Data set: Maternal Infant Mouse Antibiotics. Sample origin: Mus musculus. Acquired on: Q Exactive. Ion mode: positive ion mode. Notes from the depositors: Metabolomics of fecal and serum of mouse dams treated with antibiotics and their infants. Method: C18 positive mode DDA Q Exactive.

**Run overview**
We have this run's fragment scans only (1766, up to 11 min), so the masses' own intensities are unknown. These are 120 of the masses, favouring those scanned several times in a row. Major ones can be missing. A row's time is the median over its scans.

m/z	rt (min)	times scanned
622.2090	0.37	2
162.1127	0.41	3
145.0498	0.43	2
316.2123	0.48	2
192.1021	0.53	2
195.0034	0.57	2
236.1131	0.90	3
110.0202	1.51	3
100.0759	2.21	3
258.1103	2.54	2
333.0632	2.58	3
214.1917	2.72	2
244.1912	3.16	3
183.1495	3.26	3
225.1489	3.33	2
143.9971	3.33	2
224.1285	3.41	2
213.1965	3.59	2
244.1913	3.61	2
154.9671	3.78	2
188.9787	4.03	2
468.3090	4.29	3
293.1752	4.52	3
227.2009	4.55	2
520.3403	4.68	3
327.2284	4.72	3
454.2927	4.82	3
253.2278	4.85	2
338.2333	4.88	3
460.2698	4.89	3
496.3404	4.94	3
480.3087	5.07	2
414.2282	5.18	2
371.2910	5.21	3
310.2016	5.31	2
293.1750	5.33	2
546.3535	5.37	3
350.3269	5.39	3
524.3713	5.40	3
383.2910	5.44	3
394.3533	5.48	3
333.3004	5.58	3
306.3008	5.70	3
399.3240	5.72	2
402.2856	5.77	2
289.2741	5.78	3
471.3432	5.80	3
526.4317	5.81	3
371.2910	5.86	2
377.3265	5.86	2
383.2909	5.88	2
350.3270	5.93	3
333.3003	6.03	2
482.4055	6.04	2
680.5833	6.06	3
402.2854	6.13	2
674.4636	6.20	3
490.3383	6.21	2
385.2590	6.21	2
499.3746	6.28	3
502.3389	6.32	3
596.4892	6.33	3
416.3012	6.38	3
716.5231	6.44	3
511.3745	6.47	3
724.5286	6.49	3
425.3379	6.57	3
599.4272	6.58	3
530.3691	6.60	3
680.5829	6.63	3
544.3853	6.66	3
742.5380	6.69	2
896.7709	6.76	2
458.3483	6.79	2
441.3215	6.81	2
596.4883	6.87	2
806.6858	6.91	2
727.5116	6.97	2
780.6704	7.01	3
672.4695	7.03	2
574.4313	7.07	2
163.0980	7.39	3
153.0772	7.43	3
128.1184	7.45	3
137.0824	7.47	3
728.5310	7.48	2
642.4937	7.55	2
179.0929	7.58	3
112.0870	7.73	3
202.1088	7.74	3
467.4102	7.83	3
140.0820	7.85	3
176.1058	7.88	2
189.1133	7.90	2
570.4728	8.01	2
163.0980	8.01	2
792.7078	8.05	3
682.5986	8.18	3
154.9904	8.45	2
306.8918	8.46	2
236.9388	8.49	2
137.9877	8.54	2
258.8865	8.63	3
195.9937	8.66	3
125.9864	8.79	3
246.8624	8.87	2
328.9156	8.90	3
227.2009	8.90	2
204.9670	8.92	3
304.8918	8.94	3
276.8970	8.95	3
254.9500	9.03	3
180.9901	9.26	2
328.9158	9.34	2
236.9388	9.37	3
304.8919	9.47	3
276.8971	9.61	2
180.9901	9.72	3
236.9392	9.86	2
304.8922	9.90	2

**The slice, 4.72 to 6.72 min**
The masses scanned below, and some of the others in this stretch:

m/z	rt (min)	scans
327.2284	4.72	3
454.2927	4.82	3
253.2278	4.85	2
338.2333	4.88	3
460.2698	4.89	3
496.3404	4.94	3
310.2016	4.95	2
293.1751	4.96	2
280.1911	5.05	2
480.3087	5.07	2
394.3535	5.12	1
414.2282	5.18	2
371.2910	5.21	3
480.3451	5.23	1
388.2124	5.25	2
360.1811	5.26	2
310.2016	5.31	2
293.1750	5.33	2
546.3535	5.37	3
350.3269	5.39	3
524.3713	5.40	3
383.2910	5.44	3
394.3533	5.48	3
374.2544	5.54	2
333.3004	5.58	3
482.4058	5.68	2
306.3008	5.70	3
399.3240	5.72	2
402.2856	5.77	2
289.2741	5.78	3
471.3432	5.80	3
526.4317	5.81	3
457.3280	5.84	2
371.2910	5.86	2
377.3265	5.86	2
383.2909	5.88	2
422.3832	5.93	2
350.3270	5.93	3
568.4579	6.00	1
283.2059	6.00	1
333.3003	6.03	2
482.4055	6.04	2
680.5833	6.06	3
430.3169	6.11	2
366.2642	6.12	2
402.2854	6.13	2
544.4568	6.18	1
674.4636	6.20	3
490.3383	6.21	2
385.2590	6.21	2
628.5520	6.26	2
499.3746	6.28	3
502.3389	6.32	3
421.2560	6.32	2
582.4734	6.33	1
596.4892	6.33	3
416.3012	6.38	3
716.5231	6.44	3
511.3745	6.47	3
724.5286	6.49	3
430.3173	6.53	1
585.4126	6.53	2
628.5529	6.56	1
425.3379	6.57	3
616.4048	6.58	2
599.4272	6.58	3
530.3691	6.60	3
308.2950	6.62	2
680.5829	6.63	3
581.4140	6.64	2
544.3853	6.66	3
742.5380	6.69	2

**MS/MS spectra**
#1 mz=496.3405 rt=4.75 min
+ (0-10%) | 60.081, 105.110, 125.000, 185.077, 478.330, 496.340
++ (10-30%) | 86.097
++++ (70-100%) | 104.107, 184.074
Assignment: Lipid: LPC 16:0 (C24H50NO7P, [M+H]+).
Peaks:
  m/z 496.340 C24H51NO7P+ precursor
  m/z 184.074 C5H15NO4P+
  m/z 125.000 C2H6O4P+
  m/z 104.107 C5H14NO+
  m/z 86.097 C5H12N+
  m/z 60.081 C3H10N+

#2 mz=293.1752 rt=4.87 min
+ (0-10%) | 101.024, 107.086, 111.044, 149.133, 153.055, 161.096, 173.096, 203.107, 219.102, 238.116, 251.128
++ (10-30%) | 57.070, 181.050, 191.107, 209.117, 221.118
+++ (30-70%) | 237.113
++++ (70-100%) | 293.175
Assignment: Ion formula C17H25O4+; adduct and structure open. (p = 1.00).
Peaks:
  m/z 293.175 C17H25O4+ precursor
  m/z 251.128 C14H19O4+
  m/z 237.113 C13H17O4+
  m/z 221.118 C13H17O3+
  m/z 219.102 C13H15O3+
  m/z 209.117 C12H17O3+
  m/z 203.107 C13H15O2+
  m/z 191.107 C12H15O2+
  m/z 181.050 C9H9O4+
  m/z 173.096 C12H13O+
  m/z 161.096 C11H13O+
  m/z 153.055 C8H9O3+
  m/z 149.133 C11H17+
  m/z 111.044 C6H7O2+
  m/z 107.086 C8H11+
  m/z 101.024 C4H5O3+
  m/z 57.070 C4H9+

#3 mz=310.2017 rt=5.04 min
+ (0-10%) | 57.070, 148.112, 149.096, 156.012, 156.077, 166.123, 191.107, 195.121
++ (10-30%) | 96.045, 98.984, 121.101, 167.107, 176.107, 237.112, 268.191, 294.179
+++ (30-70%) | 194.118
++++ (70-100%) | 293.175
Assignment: Ion formula C17H28NO4+; adduct and structure open. (p = 0.99).
Peaks:
  m/z 293.175 C17H25O4+
  m/z 268.191 C15H26NO3+
  m/z 237.112 C13H17O4+
  m/z 194.118 C11H16NO2+
  m/z 191.107 C12H15O2+
  m/z 176.107 C11H14NO+
  m/z 167.107 C10H15O2+
  m/z 166.123 C10H16NO+
  m/z 149.096 C10H13O+
  m/z 121.101 C9H13+
  m/z 57.070 C4H9+

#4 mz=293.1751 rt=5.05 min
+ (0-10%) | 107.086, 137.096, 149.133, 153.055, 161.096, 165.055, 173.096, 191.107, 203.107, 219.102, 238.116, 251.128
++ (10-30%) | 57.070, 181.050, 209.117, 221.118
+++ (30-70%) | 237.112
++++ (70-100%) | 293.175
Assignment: Ion formula C17H25O4+; adduct and structure open. (p = 1.00).
Peaks:
  m/z 293.175 C17H25O4+ precursor
  m/z 251.128 C14H19O4+
  m/z 237.112 C13H17O4+
  m/z 221.118 C13H17O3+
  m/z 219.102 C13H15O3+
  m/z 209.117 C12H17O3+
  m/z 203.107 C13H15O2+
  m/z 191.107 C12H15O2+
  m/z 181.050 C9H9O4+
  m/z 173.096 C12H13O+
  m/z 165.055 C9H9O3+
  m/z 161.096 C11H13O+
  m/z 153.055 C8H9O3+
  m/z 149.133 C11H17+
  m/z 137.096 C9H13O+
  m/z 107.086 C8H11+
  m/z 57.070 C4H9+

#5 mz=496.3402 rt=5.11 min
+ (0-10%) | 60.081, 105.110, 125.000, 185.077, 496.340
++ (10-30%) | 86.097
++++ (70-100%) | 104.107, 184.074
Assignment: [M+H]+ of LPC 16:0, C24H50NO7P (rule-based lipid annotation).
Peaks:
  m/z 496.340 C24H51NO7P+ precursor
  m/z 184.074 C5H15NO4P+
  m/z 125.000 C2H6O4P+
  m/z 104.107 C5H14NO+
  m/z 86.097 C5H12N+
  m/z 60.081 C3H10N+

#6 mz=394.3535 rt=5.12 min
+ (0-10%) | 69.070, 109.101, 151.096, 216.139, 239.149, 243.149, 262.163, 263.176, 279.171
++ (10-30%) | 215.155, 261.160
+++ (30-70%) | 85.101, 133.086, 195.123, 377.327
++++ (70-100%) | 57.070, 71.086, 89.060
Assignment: C21H48NO5+; most likely C21H44O5 as [M+NH4]+. No structure assigned. (p = 0.96). Class: Organooxygen compounds.
Peaks:
  m/z 377.327 C21H45O5+
  m/z 195.123 C8H19O5+
  m/z 151.096 C6H15O4+
  m/z 109.101 C8H13+
  m/z 85.101 C6H13+
  m/z 71.086 C5H11+
  m/z 69.070 C5H9+
  m/z 57.070 C4H9+

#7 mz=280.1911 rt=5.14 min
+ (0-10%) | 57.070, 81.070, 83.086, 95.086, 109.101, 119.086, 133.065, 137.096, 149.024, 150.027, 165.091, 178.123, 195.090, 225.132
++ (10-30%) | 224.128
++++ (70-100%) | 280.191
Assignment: C16H26NO3+; most likely C16H25NO3 as [M+H]+. No structure assigned. (p = 0.72).
Peaks:
  m/z 280.191 C16H26NO3+ precursor
  m/z 224.128 C12H18NO3+
  m/z 149.024 C8H5O3+
  m/z 133.065 C9H9O+
  m/z 109.101 C8H13+
  m/z 57.070 C4H9+

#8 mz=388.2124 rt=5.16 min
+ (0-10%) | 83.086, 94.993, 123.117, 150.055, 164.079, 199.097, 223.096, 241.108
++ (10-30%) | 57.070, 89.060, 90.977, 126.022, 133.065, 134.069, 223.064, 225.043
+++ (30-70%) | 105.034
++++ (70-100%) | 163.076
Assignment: Ion formula C22H30NO5+; adduct and structure open. (p = 0.96).
Peaks:
  m/z 241.108 C12H17O5+
  m/z 223.096 C12H15O4+
  m/z 199.097 C10H15O4+
  m/z 163.076 C10H11O2+
  m/z 150.055 C8H8NO2+
  m/z 133.065 C9H9O+
  m/z 123.117 C9H15+
  m/z 105.034 C7H5O+
  m/z 83.086 C6H11+
  m/z 57.070 C4H9+

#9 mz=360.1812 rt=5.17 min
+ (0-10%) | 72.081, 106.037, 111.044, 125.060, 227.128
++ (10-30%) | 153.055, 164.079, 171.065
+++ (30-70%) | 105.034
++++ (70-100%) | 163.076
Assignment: Ion formula C20H26NO5+; adduct and structure open. (p = 0.92). Class: Benzene and substituted derivatives.
Peaks:
  m/z 171.065 C8H11O4+
  m/z 163.076 C10H11O2+
  m/z 153.055 C8H9O3+
  m/z 125.060 C7H9O2+
  m/z 105.034 C7H5O+

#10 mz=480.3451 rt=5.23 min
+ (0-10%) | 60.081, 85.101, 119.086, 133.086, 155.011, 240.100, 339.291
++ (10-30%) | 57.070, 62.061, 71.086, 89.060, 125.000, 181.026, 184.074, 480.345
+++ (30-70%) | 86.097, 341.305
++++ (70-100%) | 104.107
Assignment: Probably LPC O-16:1, C24H50NO6P, as [M+H]+. (p = 0.75).
Peaks:
  m/z 480.345 C24H51NO6P+ precursor
  m/z 341.305 C21H41O3+
  m/z 339.291 C21H39O3+
  m/z 240.100 C8H19NO5P+
  m/z 184.074 C5H15NO4P+
  m/z 181.026 C5H10O5P+
  m/z 155.011 C3H8O5P+
  m/z 125.000 C2H6O4P+
  m/z 119.086 C9H11+
  m/z 104.107 C5H14NO+
  m/z 86.097 C5H12N+
  m/z 85.101 C6H13+
  m/z 71.086 C5H11+
  m/z 62.061 C2H8NO+
  m/z 60.081 C3H10N+
  m/z 57.070 C4H9+

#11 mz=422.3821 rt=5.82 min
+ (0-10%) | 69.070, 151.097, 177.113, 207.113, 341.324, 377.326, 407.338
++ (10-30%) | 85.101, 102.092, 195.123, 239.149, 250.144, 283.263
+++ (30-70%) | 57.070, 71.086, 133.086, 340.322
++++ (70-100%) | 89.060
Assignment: Low-mass fragments fit 133.086 C6H13O3+, 102.092 C5H12NO+, 89.060 C4H9O2+, 85.101 C6H13+, 71.086 C5H11+, 57.070 C4H9+.

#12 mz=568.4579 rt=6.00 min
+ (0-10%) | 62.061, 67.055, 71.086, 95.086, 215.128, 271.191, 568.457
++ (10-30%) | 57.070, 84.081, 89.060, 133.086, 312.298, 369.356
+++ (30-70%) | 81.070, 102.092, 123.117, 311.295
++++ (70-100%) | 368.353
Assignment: C33H62NO6+; most likely C33H61NO6 as [M+H]+. No structure assigned. (p = 0.93). Class: Fatty Acyls.
Peaks:
  m/z 568.457 C33H62NO6+ precursor
  m/z 368.353 C23H46NO2+
  m/z 311.295 C20H39O2+
  m/z 271.191 C15H27O4+
  m/z 215.128 C11H19O4+
  m/z 123.117 C9H15+
  m/z 102.092 C5H12NO+
  m/z 95.086 C7H11+
  m/z 84.081 C5H10N+
  m/z 81.070 C6H9+
  m/z 71.086 C5H11+
  m/z 67.055 C5H7+
  m/z 62.061 C2H8NO+
  m/z 57.070 C4H9+
Structure candidates for C33H61NO6 [M+H]+, most likely first:
  CCCCCCCCCCCCCCCCCC(=O)OCCN1C(C)(C)CC(OC(=O)CCC(=O)O)CC1(C)C (in silico): 0.22
  other: 0.78

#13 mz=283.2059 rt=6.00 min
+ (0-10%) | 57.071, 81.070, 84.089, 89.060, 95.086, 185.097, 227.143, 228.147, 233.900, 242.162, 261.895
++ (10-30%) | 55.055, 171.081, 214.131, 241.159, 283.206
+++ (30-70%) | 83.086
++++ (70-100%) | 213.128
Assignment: Ion formula C20H27O+; adduct and structure open. (p = 1.00).
Peaks:
  m/z 283.206 C20H27O+ precursor
  m/z 241.159 C17H21O+
  m/z 227.143 C16H19O+
  m/z 213.128 C15H17O+
  m/z 171.081 C12H11O+
  m/z 83.086 C6H11+
  m/z 55.055 C4H7+
Structure candidates for C20H26O [M+H]+, most likely first:
  CC(C)=CCCc1c(C)ccc2cc(C(C)C)c(O)cc12: 0.08
  5,5,9-trimethyl-3-propan-2-yl-7,8-dihydro-6H-anthracen-2-ol, Cc1c2c(cc3cc(C(C)C)c(O)cc13)C(C)(C)CCC2: 0.07
  other: 0.85

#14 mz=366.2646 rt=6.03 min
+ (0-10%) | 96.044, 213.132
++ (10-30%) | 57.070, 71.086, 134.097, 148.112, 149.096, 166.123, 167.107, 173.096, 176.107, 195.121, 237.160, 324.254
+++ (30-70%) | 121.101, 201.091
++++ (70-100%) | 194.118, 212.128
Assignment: Ion formula C21H36NO4+; adduct and structure open. (p = 0.97).
Peaks:
  m/z 324.254 C19H34NO3+
  m/z 212.128 C11H18NO3+
  m/z 201.091 C13H13O2+
  m/z 194.118 C11H16NO2+
  m/z 176.107 C11H14NO+
  m/z 173.096 C12H13O+
  m/z 167.107 C10H15O2+
  m/z 166.123 C10H16NO+
  m/z 149.096 C10H13O+
  m/z 148.112 C10H14N+
  m/z 134.097 C9H12N+
  m/z 121.101 C9H13+
  m/z 96.044 C5H6NO+
  m/z 71.086 C5H11+
  m/z 57.070 C4H9+

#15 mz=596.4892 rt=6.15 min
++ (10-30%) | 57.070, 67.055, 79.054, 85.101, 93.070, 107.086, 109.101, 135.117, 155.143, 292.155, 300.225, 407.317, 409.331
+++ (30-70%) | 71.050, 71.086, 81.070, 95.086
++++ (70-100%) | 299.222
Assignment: [M+NH4]+ of TG 32:2, C35H62O6 (rule-based lipid annotation).
Peaks:
  m/z 409.331 C25H45O4+
  m/z 407.317 C25H43O4+
  m/z 299.222 C17H31O4+
  m/z 292.155 C16H22NO4+
  m/z 155.143 C10H19O+
  m/z 135.117 C10H15+
  m/z 109.101 C8H13+
  m/z 107.086 C8H11+
  m/z 95.086 C7H11+
  m/z 93.070 C7H9+
  m/z 85.101 C6H13+
  m/z 81.070 C6H9+
  m/z 79.054 C6H7+
  m/z 71.086 C5H11+
  m/z 71.050 C4H7O+
  m/z 67.055 C5H7+
  m/z 57.070 C4H9+

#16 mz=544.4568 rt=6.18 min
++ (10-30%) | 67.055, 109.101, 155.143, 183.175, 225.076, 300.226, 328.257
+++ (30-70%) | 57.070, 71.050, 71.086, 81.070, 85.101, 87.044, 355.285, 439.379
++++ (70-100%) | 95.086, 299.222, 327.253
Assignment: C31H62NO6+; most likely C31H58O6 as [M+NH4]+. No structure assigned. (p = 0.97). Class: Glycerolipids.
Peaks:
  m/z 439.379 C27H51O4+
  m/z 355.285 C21H39O4+
  m/z 327.253 C19H35O4+
  m/z 299.222 C17H31O4+
  m/z 183.175 C12H23O+
  m/z 155.143 C10H19O+
  m/z 109.101 C8H13+
  m/z 95.086 C7H11+
  m/z 87.044 C4H7O2+
  m/z 85.101 C6H13+
  m/z 81.070 C6H9+
  m/z 71.086 C5H11+
  m/z 71.050 C4H7O+
  m/z 67.055 C5H7+
  m/z 57.070 C4H9+

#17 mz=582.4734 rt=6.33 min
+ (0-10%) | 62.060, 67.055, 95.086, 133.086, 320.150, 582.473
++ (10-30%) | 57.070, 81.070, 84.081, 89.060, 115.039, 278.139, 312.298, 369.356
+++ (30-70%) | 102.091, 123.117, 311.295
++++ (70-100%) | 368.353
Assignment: Ion formula C34H64NO6+; adduct and structure open. (p = 0.93).
Peaks:
  m/z 582.473 C34H64NO6+ precursor
  m/z 368.353 C23H46NO2+
  m/z 311.295 C20H39O2+
  m/z 278.139 C15H20NO4+
  m/z 123.117 C9H15+
  m/z 115.039 C5H7O3+
  m/z 102.091 C5H12NO+
  m/z 95.086 C7H11+
  m/z 84.081 C5H10N+
  m/z 81.070 C6H9+
  m/z 67.055 C5H7+
  m/z 62.060 C2H8NO+
  m/z 57.070 C4H9+

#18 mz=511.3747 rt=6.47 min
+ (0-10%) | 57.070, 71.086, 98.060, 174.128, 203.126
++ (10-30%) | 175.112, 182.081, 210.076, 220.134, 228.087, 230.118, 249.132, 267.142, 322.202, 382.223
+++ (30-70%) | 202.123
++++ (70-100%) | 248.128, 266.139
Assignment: Tentative formulas, best first: C28H51N2O6+ 0.66. If C28H51N2O6+: assigned ions: 382.223 C20H32NO6+, 322.202 C18H28NO4+, 266.139 C14H20NO4+, 248.128 C14H18NO3+, 230.118 C14H16NO2+, 228.087 C10H14NO5+, 220.134 C13H18NO2+, 210.076 C10H12NO4+, 202.123 C13H16NO+, 182.081 C9H12NO3+, 175.112 C12H15O+, 174.128 C12H16N+, 98.060 C5H8NO+, 71.086 C5H11+, 57.070 C4H9+.

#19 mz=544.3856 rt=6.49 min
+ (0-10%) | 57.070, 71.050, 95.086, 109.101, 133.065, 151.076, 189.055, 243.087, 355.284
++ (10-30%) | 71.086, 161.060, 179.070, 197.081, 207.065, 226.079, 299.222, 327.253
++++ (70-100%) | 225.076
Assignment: Best ion formula, uncertain: C29H54NO8+. Another ion of the same compound would help confirm this. (p = 0.55).
Peaks:
  m/z 355.284 C21H39O4+
  m/z 327.253 C19H35O4+
  m/z 299.222 C17H31O4+
  m/z 243.087 C11H15O6+
  m/z 225.076 C11H13O5+
  m/z 207.065 C11H11O4+
  m/z 197.081 C10H13O4+
  m/z 189.055 C11H9O3+
  m/z 179.070 C10H11O3+
  m/z 161.060 C10H9O2+
  m/z 151.076 C9H11O2+
  m/z 133.065 C9H9O+
  m/z 109.101 C8H13+
  m/z 95.086 C7H11+
  m/z 71.086 C5H11+
  m/z 71.050 C4H7O+
  m/z 57.070 C4H9+

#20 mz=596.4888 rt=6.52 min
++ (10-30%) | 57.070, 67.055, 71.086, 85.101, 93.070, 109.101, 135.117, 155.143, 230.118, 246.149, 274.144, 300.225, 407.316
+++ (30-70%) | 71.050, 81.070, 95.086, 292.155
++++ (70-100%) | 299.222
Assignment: Ion formula C35H66NO6+; adduct and structure open. (p = 0.91). Class: Glycerolipids.
Peaks:
  m/z 407.316 C25H43O4+
  m/z 299.222 C17H31O4+
  m/z 292.155 C16H22NO4+
  m/z 274.144 C16H20NO3+
  m/z 246.149 C15H20NO2+
  m/z 230.118 C14H16NO2+
  m/z 155.143 C10H19O+
  m/z 135.117 C10H15+
  m/z 109.101 C8H13+
  m/z 95.086 C7H11+
  m/z 93.070 C7H9+
  m/z 85.101 C6H13+
  m/z 81.070 C6H9+
  m/z 71.086 C5H11+
  m/z 71.050 C4H7O+
  m/z 67.055 C5H7+
  m/z 57.070 C4H9+

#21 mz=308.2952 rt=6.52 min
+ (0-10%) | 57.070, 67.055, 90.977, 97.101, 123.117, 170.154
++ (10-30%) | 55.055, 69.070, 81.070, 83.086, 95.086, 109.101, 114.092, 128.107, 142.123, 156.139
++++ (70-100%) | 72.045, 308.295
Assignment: A weak lead: FA 18:2 amide of dimethylamine, C20H37NO, [M+H]+. (p = 0.60).
Peaks:
  m/z 308.295 C20H38NO+ precursor
  m/z 170.154 C10H20NO+
  m/z 156.139 C9H18NO+
  m/z 142.123 C8H16NO+
  m/z 128.107 C7H14NO+
  m/z 123.117 C9H15+
  m/z 114.092 C6H12NO+
  m/z 109.101 C8H13+
  m/z 97.101 C7H13+
  m/z 95.086 C7H11+
  m/z 83.086 C6H11+
  m/z 81.070 C6H9+
  m/z 72.045 C3H6NO+
  m/z 69.070 C5H9+
  m/z 67.055 C5H7+
  m/z 57.070 C4H9+
  m/z 55.055 C4H7+

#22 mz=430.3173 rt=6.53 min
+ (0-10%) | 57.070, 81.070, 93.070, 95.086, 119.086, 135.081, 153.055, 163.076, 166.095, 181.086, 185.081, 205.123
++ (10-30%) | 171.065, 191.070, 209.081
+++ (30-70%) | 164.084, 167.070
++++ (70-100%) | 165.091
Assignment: C23H44NO6+; most likely C23H40O6 as [M+NH4]+. No structure assigned. A better scan would help confirm this. (p = 0.86).
Peaks:
  m/z 209.081 C11H13O4+
  m/z 205.123 C13H17O2+
  m/z 191.070 C11H11O3+
  m/z 185.081 C9H13O4+
  m/z 181.086 C10H13O3+
  m/z 171.065 C8H11O4+
  m/z 167.070 C9H11O3+
  m/z 165.091 C10H13O2+
  m/z 164.084 C10H12O2+•
  m/z 163.076 C10H11O2+
  m/z 153.055 C8H9O3+
  m/z 135.081 C9H11O+
  m/z 119.086 C9H11+
  m/z 95.086 C7H11+
  m/z 93.070 C7H9+
  m/z 81.070 C6H9+
  m/z 57.070 C4H9+

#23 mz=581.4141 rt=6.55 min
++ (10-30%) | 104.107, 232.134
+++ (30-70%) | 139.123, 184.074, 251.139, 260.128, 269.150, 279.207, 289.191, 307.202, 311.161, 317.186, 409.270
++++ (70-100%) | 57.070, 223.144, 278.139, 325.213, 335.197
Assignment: Low-mass fragments fit 139.123 C8H15N2+, 104.107 C5H14NO+, 57.070 C4H9+.

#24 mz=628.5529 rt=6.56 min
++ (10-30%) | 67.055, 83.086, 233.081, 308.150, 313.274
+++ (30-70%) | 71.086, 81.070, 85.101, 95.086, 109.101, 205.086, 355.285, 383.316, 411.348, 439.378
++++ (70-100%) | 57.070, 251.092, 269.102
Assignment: Ion formula C37H74NO6+; adduct and structure open. (p = 1.00). Class: Glycerolipids.
Peaks:
  m/z 439.378 C27H51O4+
  m/z 411.348 C25H47O4+
  m/z 383.316 C23H43O4+
  m/z 355.285 C21H39O4+
  m/z 313.274 C19H37O3+
  m/z 205.086 C12H13O3+
  m/z 109.101 C8H13+
  m/z 95.086 C7H11+
  m/z 85.101 C6H13+
  m/z 83.086 C6H11+
  m/z 81.070 C6H9+
  m/z 71.086 C5H11+
  m/z 67.055 C5H7+
  m/z 57.070 C4H9+

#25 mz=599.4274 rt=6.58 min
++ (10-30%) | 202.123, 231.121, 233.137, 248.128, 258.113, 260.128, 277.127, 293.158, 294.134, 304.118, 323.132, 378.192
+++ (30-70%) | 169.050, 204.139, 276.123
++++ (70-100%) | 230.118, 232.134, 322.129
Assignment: Low-mass fragments fit 169.050 C8H9O4+.

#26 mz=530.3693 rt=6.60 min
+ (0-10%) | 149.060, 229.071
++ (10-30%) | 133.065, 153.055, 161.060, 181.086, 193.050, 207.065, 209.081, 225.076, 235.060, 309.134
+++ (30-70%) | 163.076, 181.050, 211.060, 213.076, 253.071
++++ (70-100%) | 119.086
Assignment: Best ion formula, uncertain: C28H52NO8+. (p = 0.54).
Peaks:
  m/z 253.071 C12H13O6+
  m/z 235.060 C12H11O5+
  m/z 229.071 C10H13O6+
  m/z 225.076 C11H13O5+
  m/z 213.076 C10H13O5+
  m/z 211.060 C10H11O5+
  m/z 209.081 C11H13O4+
  m/z 207.065 C11H11O4+
  m/z 193.050 C10H9O4+
  m/z 181.086 C10H13O3+
  m/z 181.050 C9H9O4+
  m/z 163.076 C10H11O2+
  m/z 161.060 C10H9O2+
  m/z 153.055 C8H9O3+
  m/z 149.060 C9H9O2+
  m/z 133.065 C9H9O+
  m/z 119.086 C9H11+

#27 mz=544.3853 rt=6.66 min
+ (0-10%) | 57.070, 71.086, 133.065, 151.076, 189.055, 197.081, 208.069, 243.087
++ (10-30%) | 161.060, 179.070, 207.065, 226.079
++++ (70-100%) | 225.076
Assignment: C29H54NO8+; most likely C29H50O8 as [M+NH4]+. No structure assigned. A better scan would help confirm this. (p = 0.85).
Peaks:
  m/z 243.087 C11H15O6+
  m/z 225.076 C11H13O5+
  m/z 207.065 C11H11O4+
  m/z 197.081 C10H13O4+
  m/z 189.055 C11H9O3+
  m/z 179.070 C10H11O3+
  m/z 161.060 C10H9O2+
  m/z 151.076 C9H11O2+
  m/z 133.065 C9H9O+
  m/z 71.086 C5H11+
  m/z 57.070 C4H9+

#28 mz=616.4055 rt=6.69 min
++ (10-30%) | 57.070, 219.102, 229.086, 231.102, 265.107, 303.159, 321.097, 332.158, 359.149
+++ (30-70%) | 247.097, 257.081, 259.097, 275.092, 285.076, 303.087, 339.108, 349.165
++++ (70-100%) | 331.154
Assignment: Low-mass fragments fit 57.070 C4H9+.

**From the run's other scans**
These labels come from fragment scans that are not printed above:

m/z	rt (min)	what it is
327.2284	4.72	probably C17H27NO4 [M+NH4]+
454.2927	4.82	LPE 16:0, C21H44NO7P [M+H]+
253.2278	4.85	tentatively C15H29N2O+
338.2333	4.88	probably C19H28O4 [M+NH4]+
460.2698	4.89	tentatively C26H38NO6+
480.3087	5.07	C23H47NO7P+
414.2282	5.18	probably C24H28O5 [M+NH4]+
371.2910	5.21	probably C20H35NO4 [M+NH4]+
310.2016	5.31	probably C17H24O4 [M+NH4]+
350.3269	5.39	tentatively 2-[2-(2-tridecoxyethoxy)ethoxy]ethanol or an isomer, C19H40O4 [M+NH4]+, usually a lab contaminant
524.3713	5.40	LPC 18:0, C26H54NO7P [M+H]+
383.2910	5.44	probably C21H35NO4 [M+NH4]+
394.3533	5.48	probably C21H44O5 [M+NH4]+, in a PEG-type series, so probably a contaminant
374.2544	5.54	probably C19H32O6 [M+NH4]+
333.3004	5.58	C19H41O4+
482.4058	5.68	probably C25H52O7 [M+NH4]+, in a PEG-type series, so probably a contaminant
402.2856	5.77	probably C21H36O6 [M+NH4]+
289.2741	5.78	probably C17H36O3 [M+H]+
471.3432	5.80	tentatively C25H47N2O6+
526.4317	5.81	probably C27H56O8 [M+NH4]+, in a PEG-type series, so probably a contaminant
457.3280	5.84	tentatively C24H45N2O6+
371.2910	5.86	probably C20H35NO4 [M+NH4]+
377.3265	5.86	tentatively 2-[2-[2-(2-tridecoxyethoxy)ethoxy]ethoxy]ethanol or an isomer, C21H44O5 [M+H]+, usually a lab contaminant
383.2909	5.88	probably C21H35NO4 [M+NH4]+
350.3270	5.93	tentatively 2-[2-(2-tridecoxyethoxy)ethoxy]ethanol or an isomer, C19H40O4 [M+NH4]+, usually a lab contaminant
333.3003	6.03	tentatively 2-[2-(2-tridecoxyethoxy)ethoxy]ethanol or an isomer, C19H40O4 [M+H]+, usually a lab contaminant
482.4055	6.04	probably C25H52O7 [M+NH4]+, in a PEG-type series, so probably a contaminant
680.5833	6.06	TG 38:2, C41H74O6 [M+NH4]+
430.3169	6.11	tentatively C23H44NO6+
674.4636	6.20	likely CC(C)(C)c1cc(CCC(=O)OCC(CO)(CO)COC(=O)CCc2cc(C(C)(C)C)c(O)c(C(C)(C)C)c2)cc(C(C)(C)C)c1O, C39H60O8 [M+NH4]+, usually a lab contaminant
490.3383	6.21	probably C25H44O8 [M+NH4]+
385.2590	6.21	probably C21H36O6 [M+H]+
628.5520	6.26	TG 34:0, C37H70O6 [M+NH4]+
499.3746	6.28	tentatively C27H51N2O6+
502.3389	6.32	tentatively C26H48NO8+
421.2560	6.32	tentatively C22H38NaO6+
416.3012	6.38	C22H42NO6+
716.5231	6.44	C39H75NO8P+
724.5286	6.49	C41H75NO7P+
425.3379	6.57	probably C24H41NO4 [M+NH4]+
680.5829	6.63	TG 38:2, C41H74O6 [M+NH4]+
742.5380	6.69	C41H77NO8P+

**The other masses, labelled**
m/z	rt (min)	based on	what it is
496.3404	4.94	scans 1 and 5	LPC 16:0, C24H50NO7P [M+H]+
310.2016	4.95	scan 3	C17H28NO4+
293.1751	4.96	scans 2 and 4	C17H25O4+
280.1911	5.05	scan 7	probably C16H25NO3 [M+H]+
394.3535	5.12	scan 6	probably C21H44O5 [M+NH4]+, in a PEG-type series, so probably a contaminant
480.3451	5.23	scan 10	likely LPC O-16:1, C24H50NO6P [M+H]+
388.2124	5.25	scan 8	C22H30NO5+
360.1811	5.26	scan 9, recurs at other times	C20H26NO5+ (perhaps background, or a peak's tail)
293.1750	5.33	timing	probably [M+H]+ of the molecule that gives 310.2016 (C17H24O4)
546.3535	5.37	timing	probably [M+Na]+ of the molecule that gives 524.3713 (LPC 18:0)
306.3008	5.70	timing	probably [M+NH4]+ of the molecule that gives 289.2741 (C17H36O3)
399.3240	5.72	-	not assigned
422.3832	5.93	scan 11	not assigned
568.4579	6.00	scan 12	probably C33H61NO6 [M+H]+
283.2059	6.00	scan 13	C20H27O+
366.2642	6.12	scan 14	C21H36NO4+
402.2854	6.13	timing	probably [M+NH4]+ of the molecule that gives 385.2590 (C21H36O6)
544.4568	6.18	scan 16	probably C31H58O6 [M+NH4]+
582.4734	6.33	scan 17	C34H64NO6+
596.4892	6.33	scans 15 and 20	TG 32:2, C35H62O6 [M+NH4]+
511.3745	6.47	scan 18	not assigned
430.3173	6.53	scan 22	probably C23H40O6 [M+NH4]+
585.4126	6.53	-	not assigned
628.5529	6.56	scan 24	C37H74NO6+
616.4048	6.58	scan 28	not assigned
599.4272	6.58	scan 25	not assigned
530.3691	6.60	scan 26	tentatively C28H52NO8+
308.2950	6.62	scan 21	tentatively FA 18:2 amide of dimethylamine, C20H37NO [M+H]+
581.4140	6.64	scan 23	not assigned
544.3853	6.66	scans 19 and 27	probably C29H50O8 [M+NH4]+

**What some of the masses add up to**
- At 5.31 min, 2 masses probably come from one molecule, C17H24O4: 310.2016 [M+NH4]+ and 293.1750 [M+H]+.
- At 5.40 min, 2 masses probably come from one molecule, LPC 18:0 (C26H54NO7P): 524.3713 [M+H]+ and 546.3535 [M+Na]+.
- At 5.78 min, 2 masses probably come from one molecule, C17H36O3: 289.2741 [M+H]+ and 306.3008 [M+NH4]+.
- At 6.21 min, 2 masses probably come from one molecule, C21H36O6: 385.2590 [M+H]+ and 402.2854 [M+NH4]+.